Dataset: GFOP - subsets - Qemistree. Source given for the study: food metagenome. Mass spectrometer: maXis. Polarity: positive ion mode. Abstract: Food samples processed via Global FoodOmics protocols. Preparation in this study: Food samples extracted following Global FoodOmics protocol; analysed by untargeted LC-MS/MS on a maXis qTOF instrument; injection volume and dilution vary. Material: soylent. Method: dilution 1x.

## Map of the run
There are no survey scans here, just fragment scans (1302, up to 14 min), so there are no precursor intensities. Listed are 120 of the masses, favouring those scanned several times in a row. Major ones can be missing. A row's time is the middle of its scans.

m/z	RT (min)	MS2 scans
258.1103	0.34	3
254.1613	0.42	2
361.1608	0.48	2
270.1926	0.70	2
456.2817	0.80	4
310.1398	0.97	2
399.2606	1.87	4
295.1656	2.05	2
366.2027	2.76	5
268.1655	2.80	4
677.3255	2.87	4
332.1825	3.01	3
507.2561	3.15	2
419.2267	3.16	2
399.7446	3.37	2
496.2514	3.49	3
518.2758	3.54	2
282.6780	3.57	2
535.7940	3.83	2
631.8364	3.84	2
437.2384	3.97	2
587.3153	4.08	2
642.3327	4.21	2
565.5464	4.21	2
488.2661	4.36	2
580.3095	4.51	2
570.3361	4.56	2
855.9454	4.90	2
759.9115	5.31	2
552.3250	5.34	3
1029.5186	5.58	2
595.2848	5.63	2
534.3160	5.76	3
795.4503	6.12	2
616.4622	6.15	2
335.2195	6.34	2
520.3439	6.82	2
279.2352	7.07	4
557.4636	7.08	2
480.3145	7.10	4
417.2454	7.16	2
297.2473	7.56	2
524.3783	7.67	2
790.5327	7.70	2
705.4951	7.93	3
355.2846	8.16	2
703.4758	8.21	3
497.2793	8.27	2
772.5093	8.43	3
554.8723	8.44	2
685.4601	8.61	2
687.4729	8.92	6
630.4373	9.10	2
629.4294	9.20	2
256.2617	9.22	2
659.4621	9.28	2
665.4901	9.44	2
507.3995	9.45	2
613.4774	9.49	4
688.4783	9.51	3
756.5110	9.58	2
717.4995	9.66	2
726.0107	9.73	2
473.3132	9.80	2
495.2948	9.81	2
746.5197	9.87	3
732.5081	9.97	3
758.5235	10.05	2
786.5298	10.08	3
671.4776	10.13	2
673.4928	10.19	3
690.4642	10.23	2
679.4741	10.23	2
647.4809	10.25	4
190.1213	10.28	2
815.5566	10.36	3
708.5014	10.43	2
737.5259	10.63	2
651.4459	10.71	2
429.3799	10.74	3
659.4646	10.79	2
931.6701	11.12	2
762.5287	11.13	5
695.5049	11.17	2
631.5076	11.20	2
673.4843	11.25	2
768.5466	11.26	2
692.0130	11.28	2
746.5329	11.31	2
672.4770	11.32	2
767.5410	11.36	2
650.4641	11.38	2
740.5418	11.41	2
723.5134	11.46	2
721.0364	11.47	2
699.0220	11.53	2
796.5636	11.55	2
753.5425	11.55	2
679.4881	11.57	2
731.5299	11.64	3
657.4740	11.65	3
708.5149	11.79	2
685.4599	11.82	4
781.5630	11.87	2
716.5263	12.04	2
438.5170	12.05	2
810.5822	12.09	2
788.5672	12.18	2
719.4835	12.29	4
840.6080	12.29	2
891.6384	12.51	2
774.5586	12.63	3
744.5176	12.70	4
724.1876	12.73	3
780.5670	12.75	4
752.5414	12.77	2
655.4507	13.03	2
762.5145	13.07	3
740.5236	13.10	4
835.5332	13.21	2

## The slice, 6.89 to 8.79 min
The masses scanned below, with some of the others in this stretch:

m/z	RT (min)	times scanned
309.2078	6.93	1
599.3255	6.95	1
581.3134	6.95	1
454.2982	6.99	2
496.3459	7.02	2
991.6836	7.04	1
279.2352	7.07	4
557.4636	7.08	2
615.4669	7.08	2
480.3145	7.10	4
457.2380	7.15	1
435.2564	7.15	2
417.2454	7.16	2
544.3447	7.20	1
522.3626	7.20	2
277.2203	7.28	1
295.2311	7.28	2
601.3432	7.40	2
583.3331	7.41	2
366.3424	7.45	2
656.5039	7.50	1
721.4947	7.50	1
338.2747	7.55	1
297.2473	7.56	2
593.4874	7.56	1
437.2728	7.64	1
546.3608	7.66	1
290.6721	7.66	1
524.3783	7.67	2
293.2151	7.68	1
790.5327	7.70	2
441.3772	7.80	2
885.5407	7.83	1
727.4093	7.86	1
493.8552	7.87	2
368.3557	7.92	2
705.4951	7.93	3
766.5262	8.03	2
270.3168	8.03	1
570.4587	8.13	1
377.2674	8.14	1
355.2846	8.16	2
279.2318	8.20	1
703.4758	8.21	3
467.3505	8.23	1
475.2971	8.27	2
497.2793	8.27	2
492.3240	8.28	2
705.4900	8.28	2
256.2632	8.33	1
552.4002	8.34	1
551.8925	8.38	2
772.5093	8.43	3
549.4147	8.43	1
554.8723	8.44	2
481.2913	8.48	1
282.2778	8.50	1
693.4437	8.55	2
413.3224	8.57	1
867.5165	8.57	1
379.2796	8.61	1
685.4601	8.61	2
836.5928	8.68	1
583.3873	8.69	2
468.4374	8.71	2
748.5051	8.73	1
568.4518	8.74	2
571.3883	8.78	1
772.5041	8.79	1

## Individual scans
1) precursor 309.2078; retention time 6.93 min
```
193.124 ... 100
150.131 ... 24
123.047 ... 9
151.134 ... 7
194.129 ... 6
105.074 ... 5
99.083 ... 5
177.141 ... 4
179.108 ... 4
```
Best ion formula, uncertain: C18H29O4+. The call may need more than this one scan.
Peak assignments: 179.108 C11H15O2+; 193.124 C12H17O2+

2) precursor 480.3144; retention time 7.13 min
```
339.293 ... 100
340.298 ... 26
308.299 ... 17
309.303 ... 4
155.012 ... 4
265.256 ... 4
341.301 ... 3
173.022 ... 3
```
Composition C23H47NO7P+; not identified further. Class: Glycerophospholipids.
Peak assignments: 339.293 C21H39O3+

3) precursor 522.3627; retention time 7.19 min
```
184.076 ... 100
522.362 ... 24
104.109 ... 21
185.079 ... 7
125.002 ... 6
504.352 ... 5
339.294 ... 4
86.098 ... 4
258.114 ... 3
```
Composition C26H53NO7P+; not identified further. Class: Glycerophospholipids.
Peak assignments: 104.109 C5H14NO+; 125.002 C2H6O4P+; 184.076 C12H10NO+

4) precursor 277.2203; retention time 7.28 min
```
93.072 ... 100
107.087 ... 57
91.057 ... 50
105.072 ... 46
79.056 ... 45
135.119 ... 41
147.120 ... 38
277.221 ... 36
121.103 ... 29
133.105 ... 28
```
Formula candidates: C15H33O2S+ 0.12. Fragments with one fitting formula: 107.087 C8H11+, 93.072 C7H9+, 79.056 C6H7+.

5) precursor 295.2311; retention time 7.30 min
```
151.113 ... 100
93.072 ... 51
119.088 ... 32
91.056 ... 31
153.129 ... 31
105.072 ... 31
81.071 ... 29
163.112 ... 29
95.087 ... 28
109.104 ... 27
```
C18H31O3+; most likely C18H30O3 as [M+H]+. No structure assigned.

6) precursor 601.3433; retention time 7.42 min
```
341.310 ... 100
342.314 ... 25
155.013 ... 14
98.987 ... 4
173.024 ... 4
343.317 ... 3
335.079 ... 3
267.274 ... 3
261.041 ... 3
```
Composition C27H54O12P+; not identified further.

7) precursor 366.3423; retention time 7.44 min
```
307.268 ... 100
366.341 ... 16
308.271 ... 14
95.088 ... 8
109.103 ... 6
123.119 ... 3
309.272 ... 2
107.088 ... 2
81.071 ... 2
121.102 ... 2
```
Mass differences fit C3H9N to 307.268. Fragments with one fitting formula: 109.103 C8H13+.

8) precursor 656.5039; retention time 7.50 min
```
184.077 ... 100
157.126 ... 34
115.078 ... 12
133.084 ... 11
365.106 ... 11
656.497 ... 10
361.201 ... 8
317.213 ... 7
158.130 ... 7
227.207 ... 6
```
Best ion formula, uncertain: C37H71NO6P+.
Peak assignments: 184.077 C12H10NO+; 317.213 C20H29O3+; 656.497 precursor
Candidates for C37H71NO6P [M]+, with the chance of each: CCCCCCC=CCCCCCCCC(=O)OP(=O)(OCC[N+](C)(C)C)OC(=O)CCCCCCCC=CCCCCCC (0.11); other (0.89)

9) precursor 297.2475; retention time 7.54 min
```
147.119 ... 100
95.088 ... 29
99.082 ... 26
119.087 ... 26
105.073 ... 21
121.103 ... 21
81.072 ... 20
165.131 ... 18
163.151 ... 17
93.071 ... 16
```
Fragments with one fitting formula: 121.103 C9H13+, 99.082 C6H11O+, 93.071 C7H9+.

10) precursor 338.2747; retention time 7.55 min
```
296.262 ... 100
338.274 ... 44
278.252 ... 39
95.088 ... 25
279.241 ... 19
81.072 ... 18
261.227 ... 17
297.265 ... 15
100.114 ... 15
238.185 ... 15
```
Mass differences fit C2H2O to 296.262, C2H4O2 to 278.252. Fragments with one fitting formula: 100.114 C6H14N+.

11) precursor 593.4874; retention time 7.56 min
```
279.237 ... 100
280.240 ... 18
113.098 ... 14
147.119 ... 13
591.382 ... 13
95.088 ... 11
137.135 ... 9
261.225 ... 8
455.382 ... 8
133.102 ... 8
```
Fragments with one fitting formula: 113.098 C7H13O+.

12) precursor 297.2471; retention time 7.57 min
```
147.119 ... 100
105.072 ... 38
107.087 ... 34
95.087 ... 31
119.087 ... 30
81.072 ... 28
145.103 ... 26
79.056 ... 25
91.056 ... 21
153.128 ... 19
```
Fragments with one fitting formula: 107.087 C8H11+, 95.087 C7H11+.

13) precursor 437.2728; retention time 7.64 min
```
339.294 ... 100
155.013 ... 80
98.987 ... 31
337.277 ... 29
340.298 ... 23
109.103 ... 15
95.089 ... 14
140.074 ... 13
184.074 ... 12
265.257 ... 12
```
Composition C21H42O7P+; not identified further.

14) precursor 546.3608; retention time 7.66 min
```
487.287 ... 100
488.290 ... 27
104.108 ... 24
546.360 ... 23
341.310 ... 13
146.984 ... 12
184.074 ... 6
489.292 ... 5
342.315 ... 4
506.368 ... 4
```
Tentatively the lipid LPC 18:0 (C26H54NO7P, [M+Na]+). Some main peaks are unassigned, so the spectrum may be mixed.

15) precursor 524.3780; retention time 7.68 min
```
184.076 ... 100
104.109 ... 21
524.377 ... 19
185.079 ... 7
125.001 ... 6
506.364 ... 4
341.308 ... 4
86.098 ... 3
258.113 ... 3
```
Appears at about the same time as scan 14, and together they fit one molecule, C26H54NO7P, as [M+Na]+ there and [M+H]+ here. That would make the ion C26H55NO7P+.
Peak assignments: 104.109 C5H14NO+; 125.001 C2H6O4P+; 506.364 C26H53NO6P+ loss of H2O; 524.377 precursor

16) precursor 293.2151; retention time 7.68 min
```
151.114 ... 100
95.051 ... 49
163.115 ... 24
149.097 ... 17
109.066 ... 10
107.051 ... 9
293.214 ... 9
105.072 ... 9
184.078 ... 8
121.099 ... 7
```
Unknown.

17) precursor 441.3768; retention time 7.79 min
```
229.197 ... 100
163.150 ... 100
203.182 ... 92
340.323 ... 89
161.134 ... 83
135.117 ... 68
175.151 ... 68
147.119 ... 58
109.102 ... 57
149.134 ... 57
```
Composition C30H49O2+; not identified further. Class: Prenol lipids.
Peak assignments: 109.102 C8H13+; 135.117 C10H15+; 147.119 C11H15+; 161.134 C12H17+; 163.150 C12H19+; 229.197 C17H25+

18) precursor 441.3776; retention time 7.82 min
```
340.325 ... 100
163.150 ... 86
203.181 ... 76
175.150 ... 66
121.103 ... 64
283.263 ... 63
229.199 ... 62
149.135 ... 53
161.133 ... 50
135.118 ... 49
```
Composition C30H49O2+; not identified further. Class: Prenol lipids.
Peak assignments: 135.118 C10H15+; 161.133 C12H17+; 163.150 C12H19+; 175.150 C13H19+; 203.181 C15H23+; 283.263 C18H35O2+

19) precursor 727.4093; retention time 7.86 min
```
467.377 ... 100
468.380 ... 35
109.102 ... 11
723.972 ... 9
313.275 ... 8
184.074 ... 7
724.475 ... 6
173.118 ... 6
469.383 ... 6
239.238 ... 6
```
Probably PI 25:1;O, C34H63O14P, as [M+H]+.
Peak assignments: 109.102 C8H13+; 173.118 C9H17O3+; 239.238 C16H31O+; 313.275 C19H37O3+

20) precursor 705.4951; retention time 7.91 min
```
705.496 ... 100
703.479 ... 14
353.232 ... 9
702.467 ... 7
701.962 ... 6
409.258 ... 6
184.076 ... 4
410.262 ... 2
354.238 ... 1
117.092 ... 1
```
C39H70NaO9+; most likely C39H70O9 as [M+Na]+. No structure assigned.

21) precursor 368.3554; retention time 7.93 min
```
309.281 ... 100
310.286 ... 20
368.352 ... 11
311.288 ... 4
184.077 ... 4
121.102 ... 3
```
Tentatively the lipid FA 18:1 ester of choline (C23H46NO2, [M]+).
Peak assignments: 309.281 C20H37O2+ loss of C3H9N; 368.352 precursor

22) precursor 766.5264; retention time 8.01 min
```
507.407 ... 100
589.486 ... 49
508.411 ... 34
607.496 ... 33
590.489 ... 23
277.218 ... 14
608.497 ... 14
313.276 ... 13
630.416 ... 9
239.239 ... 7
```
Tentatively the lipid PE 34:1;O3 (C39H76NO11P, [M+H]+).
Peak assignments: 239.239 C16H31O+; 277.218 C18H29O2+; 313.276 C19H37O3+; 507.407 C31H55O5+; 589.486 C37H65O5+; 607.496 C37H67O6+

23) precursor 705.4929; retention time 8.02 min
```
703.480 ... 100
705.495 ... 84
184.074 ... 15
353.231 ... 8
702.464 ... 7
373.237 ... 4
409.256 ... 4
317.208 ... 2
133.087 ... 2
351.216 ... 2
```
C39H70NaO9+; most likely C39H70O9 as [M+Na]+. No structure assigned.

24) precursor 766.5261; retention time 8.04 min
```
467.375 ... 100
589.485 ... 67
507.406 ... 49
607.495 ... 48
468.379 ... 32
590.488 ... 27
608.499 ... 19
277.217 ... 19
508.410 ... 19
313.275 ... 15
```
Tentatively the lipid PE 34:1;O3 (C39H76NO11P, [M+H]+).
Peak assignments: 277.217 C18H29O2+; 313.275 C19H37O3+; 467.375 C28H51O5+; 507.406 C31H55O5+; 589.485 C37H65O5+; 607.495 C37H67O6+

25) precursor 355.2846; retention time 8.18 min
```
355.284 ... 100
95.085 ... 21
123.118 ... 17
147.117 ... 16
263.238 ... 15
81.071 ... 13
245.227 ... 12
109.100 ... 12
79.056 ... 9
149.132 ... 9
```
C21H39O4+; most likely C21H38O4 as [M+H]+. No structure assigned.
Peak assignments: 79.056 C6H7+; 81.071 C6H9+; 95.085 C7H11+; 109.100 C8H13+; 123.118 C9H15+; 147.117 C11H15+; 149.132 C11H17+; 245.227 C18H29+; 263.238 C18H31O+ loss of C3H8O3; 355.284 precursor

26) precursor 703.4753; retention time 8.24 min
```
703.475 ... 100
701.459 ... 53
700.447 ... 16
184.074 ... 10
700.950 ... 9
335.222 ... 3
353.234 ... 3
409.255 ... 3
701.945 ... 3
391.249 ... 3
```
Formula candidates: C41H67O9+ 0.20.

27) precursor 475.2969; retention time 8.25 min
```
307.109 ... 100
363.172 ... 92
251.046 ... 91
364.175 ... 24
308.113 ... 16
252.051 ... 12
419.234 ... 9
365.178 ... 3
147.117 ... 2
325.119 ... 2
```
[M+H]+ of C28H43O4P; best candidate, uncertain: bis(2,4-ditert-butylphenyl) hydrogen phosphate, CC(C)(C)c1ccc(OP(=O)(O)Oc2ccc(C(C)(C)C)cc2C(C)(C)C)c(C(C)(C)C)c1. Class: Organic phosphoric acids and derivatives.
Peak assignments: 307.109 C16H20O4P+; 363.172 C20H28O4P+; 419.234 C24H36O4P+ loss of C4H8
Candidates for C28H43O4P [M+H]+, with the chance of each: bis(2,4-ditert-butylphenyl) hydrogen phosphate, CC(C)(C)c1ccc(OP(=O)(O)Oc2ccc(C(C)(C)C)cc2C(C)(C)C)c(C(C)(C)C)c1 (0.57); other (0.43)

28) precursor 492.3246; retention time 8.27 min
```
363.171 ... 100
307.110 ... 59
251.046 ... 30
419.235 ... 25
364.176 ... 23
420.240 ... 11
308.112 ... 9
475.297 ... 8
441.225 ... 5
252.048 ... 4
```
Comes out with scan 27, and together they fit one molecule, C28H43O4P, as [M+H]+ there and [M+NH4]+ here. [M+NH4]+ of C28H43O4P; best candidate, uncertain: bis(2,4-ditert-butylphenyl) hydrogen phosphate, CC(C)(C)c1ccc(OP(=O)(O)Oc2ccc(C(C)(C)C)cc2C(C)(C)C)c(C(C)(C)C)c1. Class: Organic phosphoric acids and derivatives.
Peak assignments: 251.046 C12H12O4P+; 307.110 C16H20O4P+; 363.171 C20H28O4P+; 419.235 C24H36O4P+ loss of C4H11N; 475.297 C28H44O4P+ loss of NH3
Candidates for C28H43O4P [M+NH4]+, with the chance of each: bis(2,4-ditert-butylphenyl) hydrogen phosphate, CC(C)(C)c1ccc(OP(=O)(O)Oc2ccc(C(C)(C)C)cc2C(C)(C)C)c(C(C)(C)C)c1 (0.64); bis(2,6-ditert-butylphenyl) hydrogen phosphate, CC(C)(C)c1cccc(C(C)(C)C)c1OP(=O)(O)Oc1c(C(C)(C)C)cccc1C(C)(C)C (0.04); bis(3,5-ditert-butylphenyl) hydrogen phosphate, CC(C)(C)c1cc(OP(=O)(O)Oc2cc(C(C)(C)C)cc(C(C)(C)C)c2)cc(C(C)(C)C)c1 (0.03); other (0.29)

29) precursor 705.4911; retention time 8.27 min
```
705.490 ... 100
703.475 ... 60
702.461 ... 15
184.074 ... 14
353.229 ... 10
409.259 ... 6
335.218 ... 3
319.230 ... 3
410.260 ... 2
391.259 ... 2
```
C39H70NaO9+; most likely C39H70O9 as [M+Na]+. No structure assigned.

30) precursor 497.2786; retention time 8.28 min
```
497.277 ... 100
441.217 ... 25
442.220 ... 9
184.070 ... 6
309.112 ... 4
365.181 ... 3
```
Elutes with scan 27, and the two masses fit one molecule, C28H43O4P, as [M+H]+ there and [M+Na]+ here. [M+Na]+ of C28H43O4P; best candidate, uncertain: bis(2,4-ditert-butylphenyl) hydrogen phosphate, CC(C)(C)c1ccc(OP(=O)(O)Oc2ccc(C(C)(C)C)cc2C(C)(C)C)c(C(C)(C)C)c1. Class: Organic phosphoric acids and derivatives. This ion alone may not settle the call.
Peak assignments: 441.217 C24H35NaO4P+ loss of C4H8; 497.277 precursor

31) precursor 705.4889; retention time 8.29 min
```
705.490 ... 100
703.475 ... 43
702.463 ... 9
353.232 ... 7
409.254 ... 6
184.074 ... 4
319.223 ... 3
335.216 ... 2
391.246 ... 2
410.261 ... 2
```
C39H70NaO9+; most likely C39H70O9 as [M+Na]+. No structure assigned.

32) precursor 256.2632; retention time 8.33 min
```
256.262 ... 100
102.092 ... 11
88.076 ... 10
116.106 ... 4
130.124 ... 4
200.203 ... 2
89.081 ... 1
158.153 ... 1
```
C16H33NO, [M+H]+: Palmitamide or an isomer (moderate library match). CCCCCCCCCCCCCCCC(N)=O The spectrum does not place double bonds or branches.
Peak assignments: 88.076 C4H10NO+; 102.092 C5H12NO+; 116.106 C6H14NO+; 130.124 C7H16NO+; 158.153 C9H20NO+ loss of C7H14; 256.262 precursor

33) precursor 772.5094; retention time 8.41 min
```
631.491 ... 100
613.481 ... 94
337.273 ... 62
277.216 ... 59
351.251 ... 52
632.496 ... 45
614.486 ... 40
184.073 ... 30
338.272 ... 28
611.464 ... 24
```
Mass differences fit C2H8NO4P to 631.491.

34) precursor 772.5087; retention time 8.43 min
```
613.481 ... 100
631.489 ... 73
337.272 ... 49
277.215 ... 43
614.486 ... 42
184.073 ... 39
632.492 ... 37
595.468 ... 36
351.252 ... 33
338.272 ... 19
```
Mass differences fit C2H8NO4P to 631.489.

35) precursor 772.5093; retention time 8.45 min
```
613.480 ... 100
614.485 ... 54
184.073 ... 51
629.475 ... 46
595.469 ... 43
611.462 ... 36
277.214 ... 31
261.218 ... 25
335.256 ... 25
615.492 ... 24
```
Best ion formula, uncertain: C41H75NO10P+.
Peak assignments: 184.073 C5H15NO4P+; 277.214 C18H29O2+; 335.256 C21H35O3+

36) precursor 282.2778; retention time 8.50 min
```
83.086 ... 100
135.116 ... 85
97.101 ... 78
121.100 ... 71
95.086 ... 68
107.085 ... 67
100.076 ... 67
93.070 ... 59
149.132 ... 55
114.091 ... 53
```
C18H35NO, [M+H]+: FA 18:1 amide or an isomer (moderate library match).
Peak assignments: 83.086 C6H11+; 93.070 C7H9+; 95.086 C7H11+; 97.101 C7H13+; 100.076 C5H10NO+; 107.085 C8H11+; 114.091 C6H12NO+; 121.100 C9H13+; 135.116 C10H15+; 149.132 C11H17+

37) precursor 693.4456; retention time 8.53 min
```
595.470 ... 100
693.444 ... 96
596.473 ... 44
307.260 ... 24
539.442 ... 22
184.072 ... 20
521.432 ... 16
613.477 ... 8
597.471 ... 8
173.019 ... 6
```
Formula candidates: C34H66N2O10P+ 0.16; C37H67NaO8P+ 0.12. Mass differences fit H3PO4 to 595.470.

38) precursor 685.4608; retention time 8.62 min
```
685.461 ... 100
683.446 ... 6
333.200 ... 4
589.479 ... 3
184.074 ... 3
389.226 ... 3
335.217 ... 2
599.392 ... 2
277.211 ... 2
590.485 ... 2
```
Formula candidates: C41H66O6P+ 0.12.

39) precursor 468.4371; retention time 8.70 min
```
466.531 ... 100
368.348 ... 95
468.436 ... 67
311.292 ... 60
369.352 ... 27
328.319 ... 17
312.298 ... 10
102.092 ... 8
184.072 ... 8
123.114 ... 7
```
Composition C29H58NO3+; not identified further. Class: Fatty Acyls.
Peak assignments: 102.092 C5H12NO+; 311.292 C20H39O2+; 328.319 C20H42NO2+; 468.436 precursor

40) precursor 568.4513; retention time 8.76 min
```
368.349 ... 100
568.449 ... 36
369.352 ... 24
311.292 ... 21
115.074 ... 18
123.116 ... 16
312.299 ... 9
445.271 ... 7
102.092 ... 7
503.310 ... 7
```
C33H62NO6+; most likely C33H61NO6 as [M+H]+. No structure assigned.
Peak assignments: 102.092 C5H12NO+; 115.074 C6H11O2+; 123.116 C9H15+; 311.292 C20H39O2+; 368.349 C23H46NO2+
Candidates for C33H61NO6 [M+H]+, with the chance of each: CCCCCCCCCCCCCCCCCC(=O)OCCN1C(C)(C)CC(OC(=O)CCC(=O)O)CC1(C)C (in silico) (0.21); other (0.79)

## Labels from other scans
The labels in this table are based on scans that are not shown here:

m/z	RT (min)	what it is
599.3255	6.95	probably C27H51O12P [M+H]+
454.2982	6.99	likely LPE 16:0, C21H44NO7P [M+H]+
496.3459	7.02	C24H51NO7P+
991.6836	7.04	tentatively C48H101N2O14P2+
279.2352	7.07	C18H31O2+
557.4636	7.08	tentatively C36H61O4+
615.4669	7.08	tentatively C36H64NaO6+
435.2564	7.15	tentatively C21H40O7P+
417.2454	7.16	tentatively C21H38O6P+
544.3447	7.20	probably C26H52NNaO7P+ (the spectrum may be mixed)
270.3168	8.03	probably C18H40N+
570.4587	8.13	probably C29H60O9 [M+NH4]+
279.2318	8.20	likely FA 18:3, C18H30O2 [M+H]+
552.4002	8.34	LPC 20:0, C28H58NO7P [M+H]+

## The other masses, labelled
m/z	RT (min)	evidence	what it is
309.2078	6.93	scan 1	tentatively C18H29O4+
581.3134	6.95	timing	probably [M+H-H2O]+ of the molecule that gives 599.3255 (C27H51O12P)
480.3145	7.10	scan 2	C23H47NO7P+
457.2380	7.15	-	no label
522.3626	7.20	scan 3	C26H53NO7P+
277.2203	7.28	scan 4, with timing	probably [M+H-H2O]+ of the molecule that gives 295.2311 (C18H30O3)
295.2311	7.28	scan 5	probably C18H30O3 [M+H]+
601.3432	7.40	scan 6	probably C27H54O12P+
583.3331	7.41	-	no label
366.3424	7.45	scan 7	no label
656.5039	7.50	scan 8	tentatively C37H71NO6P+
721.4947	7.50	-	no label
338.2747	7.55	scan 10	no label
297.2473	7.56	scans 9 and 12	no label
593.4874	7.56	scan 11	no label
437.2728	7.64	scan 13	probably C21H42O7P+
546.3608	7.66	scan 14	tentatively LPC 18:0, C26H54NO7P [M+Na]+ (the spectrum may be mixed)
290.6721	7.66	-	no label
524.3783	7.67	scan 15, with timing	probably [M+H]+ of the molecule that gives 546.3608 (tentatively LPC 18:0)
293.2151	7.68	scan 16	no label
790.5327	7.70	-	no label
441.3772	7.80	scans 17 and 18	C30H49O2+
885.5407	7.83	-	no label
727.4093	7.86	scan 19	likely PI 25:1;O, C34H63O14P [M+H]+
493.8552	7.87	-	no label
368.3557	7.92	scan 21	tentatively FA 18:1 ester of choline, C23H46NO2 [M]+
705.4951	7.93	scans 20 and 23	probably C39H70O9 [M+Na]+
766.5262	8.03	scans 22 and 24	tentatively PE 34:1;O3, C39H76NO11P [M+H]+
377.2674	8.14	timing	probably [M+Na]+ of the molecule that gives 355.2846 (C21H38O4)
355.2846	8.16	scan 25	probably C21H38O4 [M+H]+
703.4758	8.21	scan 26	no label
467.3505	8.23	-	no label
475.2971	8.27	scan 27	tentatively bis(2,4-ditert-butylphenyl) hydrogen phosphate, C28H43O4P [M+H]+, usually a lab contaminant
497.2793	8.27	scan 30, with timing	probably [M+Na]+ of the molecule that gives 475.2971 (C28H43O4P), usually a lab contaminant
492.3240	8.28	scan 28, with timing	probably [M+NH4]+ of the molecule that gives 475.2971 (C28H43O4P), usually a lab contaminant
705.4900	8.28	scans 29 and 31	probably C39H70O9 [M+Na]+
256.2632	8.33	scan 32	tentatively Palmitamide or an isomer, C16H33NO [M+H]+, usually a lab contaminant
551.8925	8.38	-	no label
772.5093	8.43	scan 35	tentatively C41H75NO10P+
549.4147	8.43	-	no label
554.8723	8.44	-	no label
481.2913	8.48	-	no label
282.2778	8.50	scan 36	tentatively FA 18:1 amide or an isomer, C18H35NO [M+H]+, usually a lab contaminant
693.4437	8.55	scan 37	no label
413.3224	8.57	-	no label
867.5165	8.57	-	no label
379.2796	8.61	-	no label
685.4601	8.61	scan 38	no label
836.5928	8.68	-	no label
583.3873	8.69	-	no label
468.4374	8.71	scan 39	C29H58NO3+
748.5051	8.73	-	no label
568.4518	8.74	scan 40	probably C33H61NO6 [M+H]+
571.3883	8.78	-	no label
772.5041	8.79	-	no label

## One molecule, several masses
- At 6.95 min, 2 masses probably come from one molecule, C27H51O12P: 599.3255 [M+H]+ and 581.3134 [M+H-H2O]+.
- At 7.28 min, 2 masses probably come from one molecule, C18H30O3: 295.2311 [M+H]+ and 277.2203 [M+H-H2O]+.
- At 7.66 min, 2 masses probably come from one molecule, tentatively LPC 18:0 (C26H54NO7P): 546.3608 [M+Na]+ and 524.3783 [M+H]+.
- At 8.16 min, 2 masses probably come from one molecule, C21H38O4: 355.2846 [M+H]+ and 377.2674 [M+Na]+.
- At 8.27 min, 3 masses probably come from one molecule, tentatively bis(2,4-ditert-butylphenyl) hydrogen phosphate (C28H43O4P), usually a lab contaminant: 475.2971 [M+H]+, 497.2793 [M+Na]+ and 492.3240 [M+NH4]+.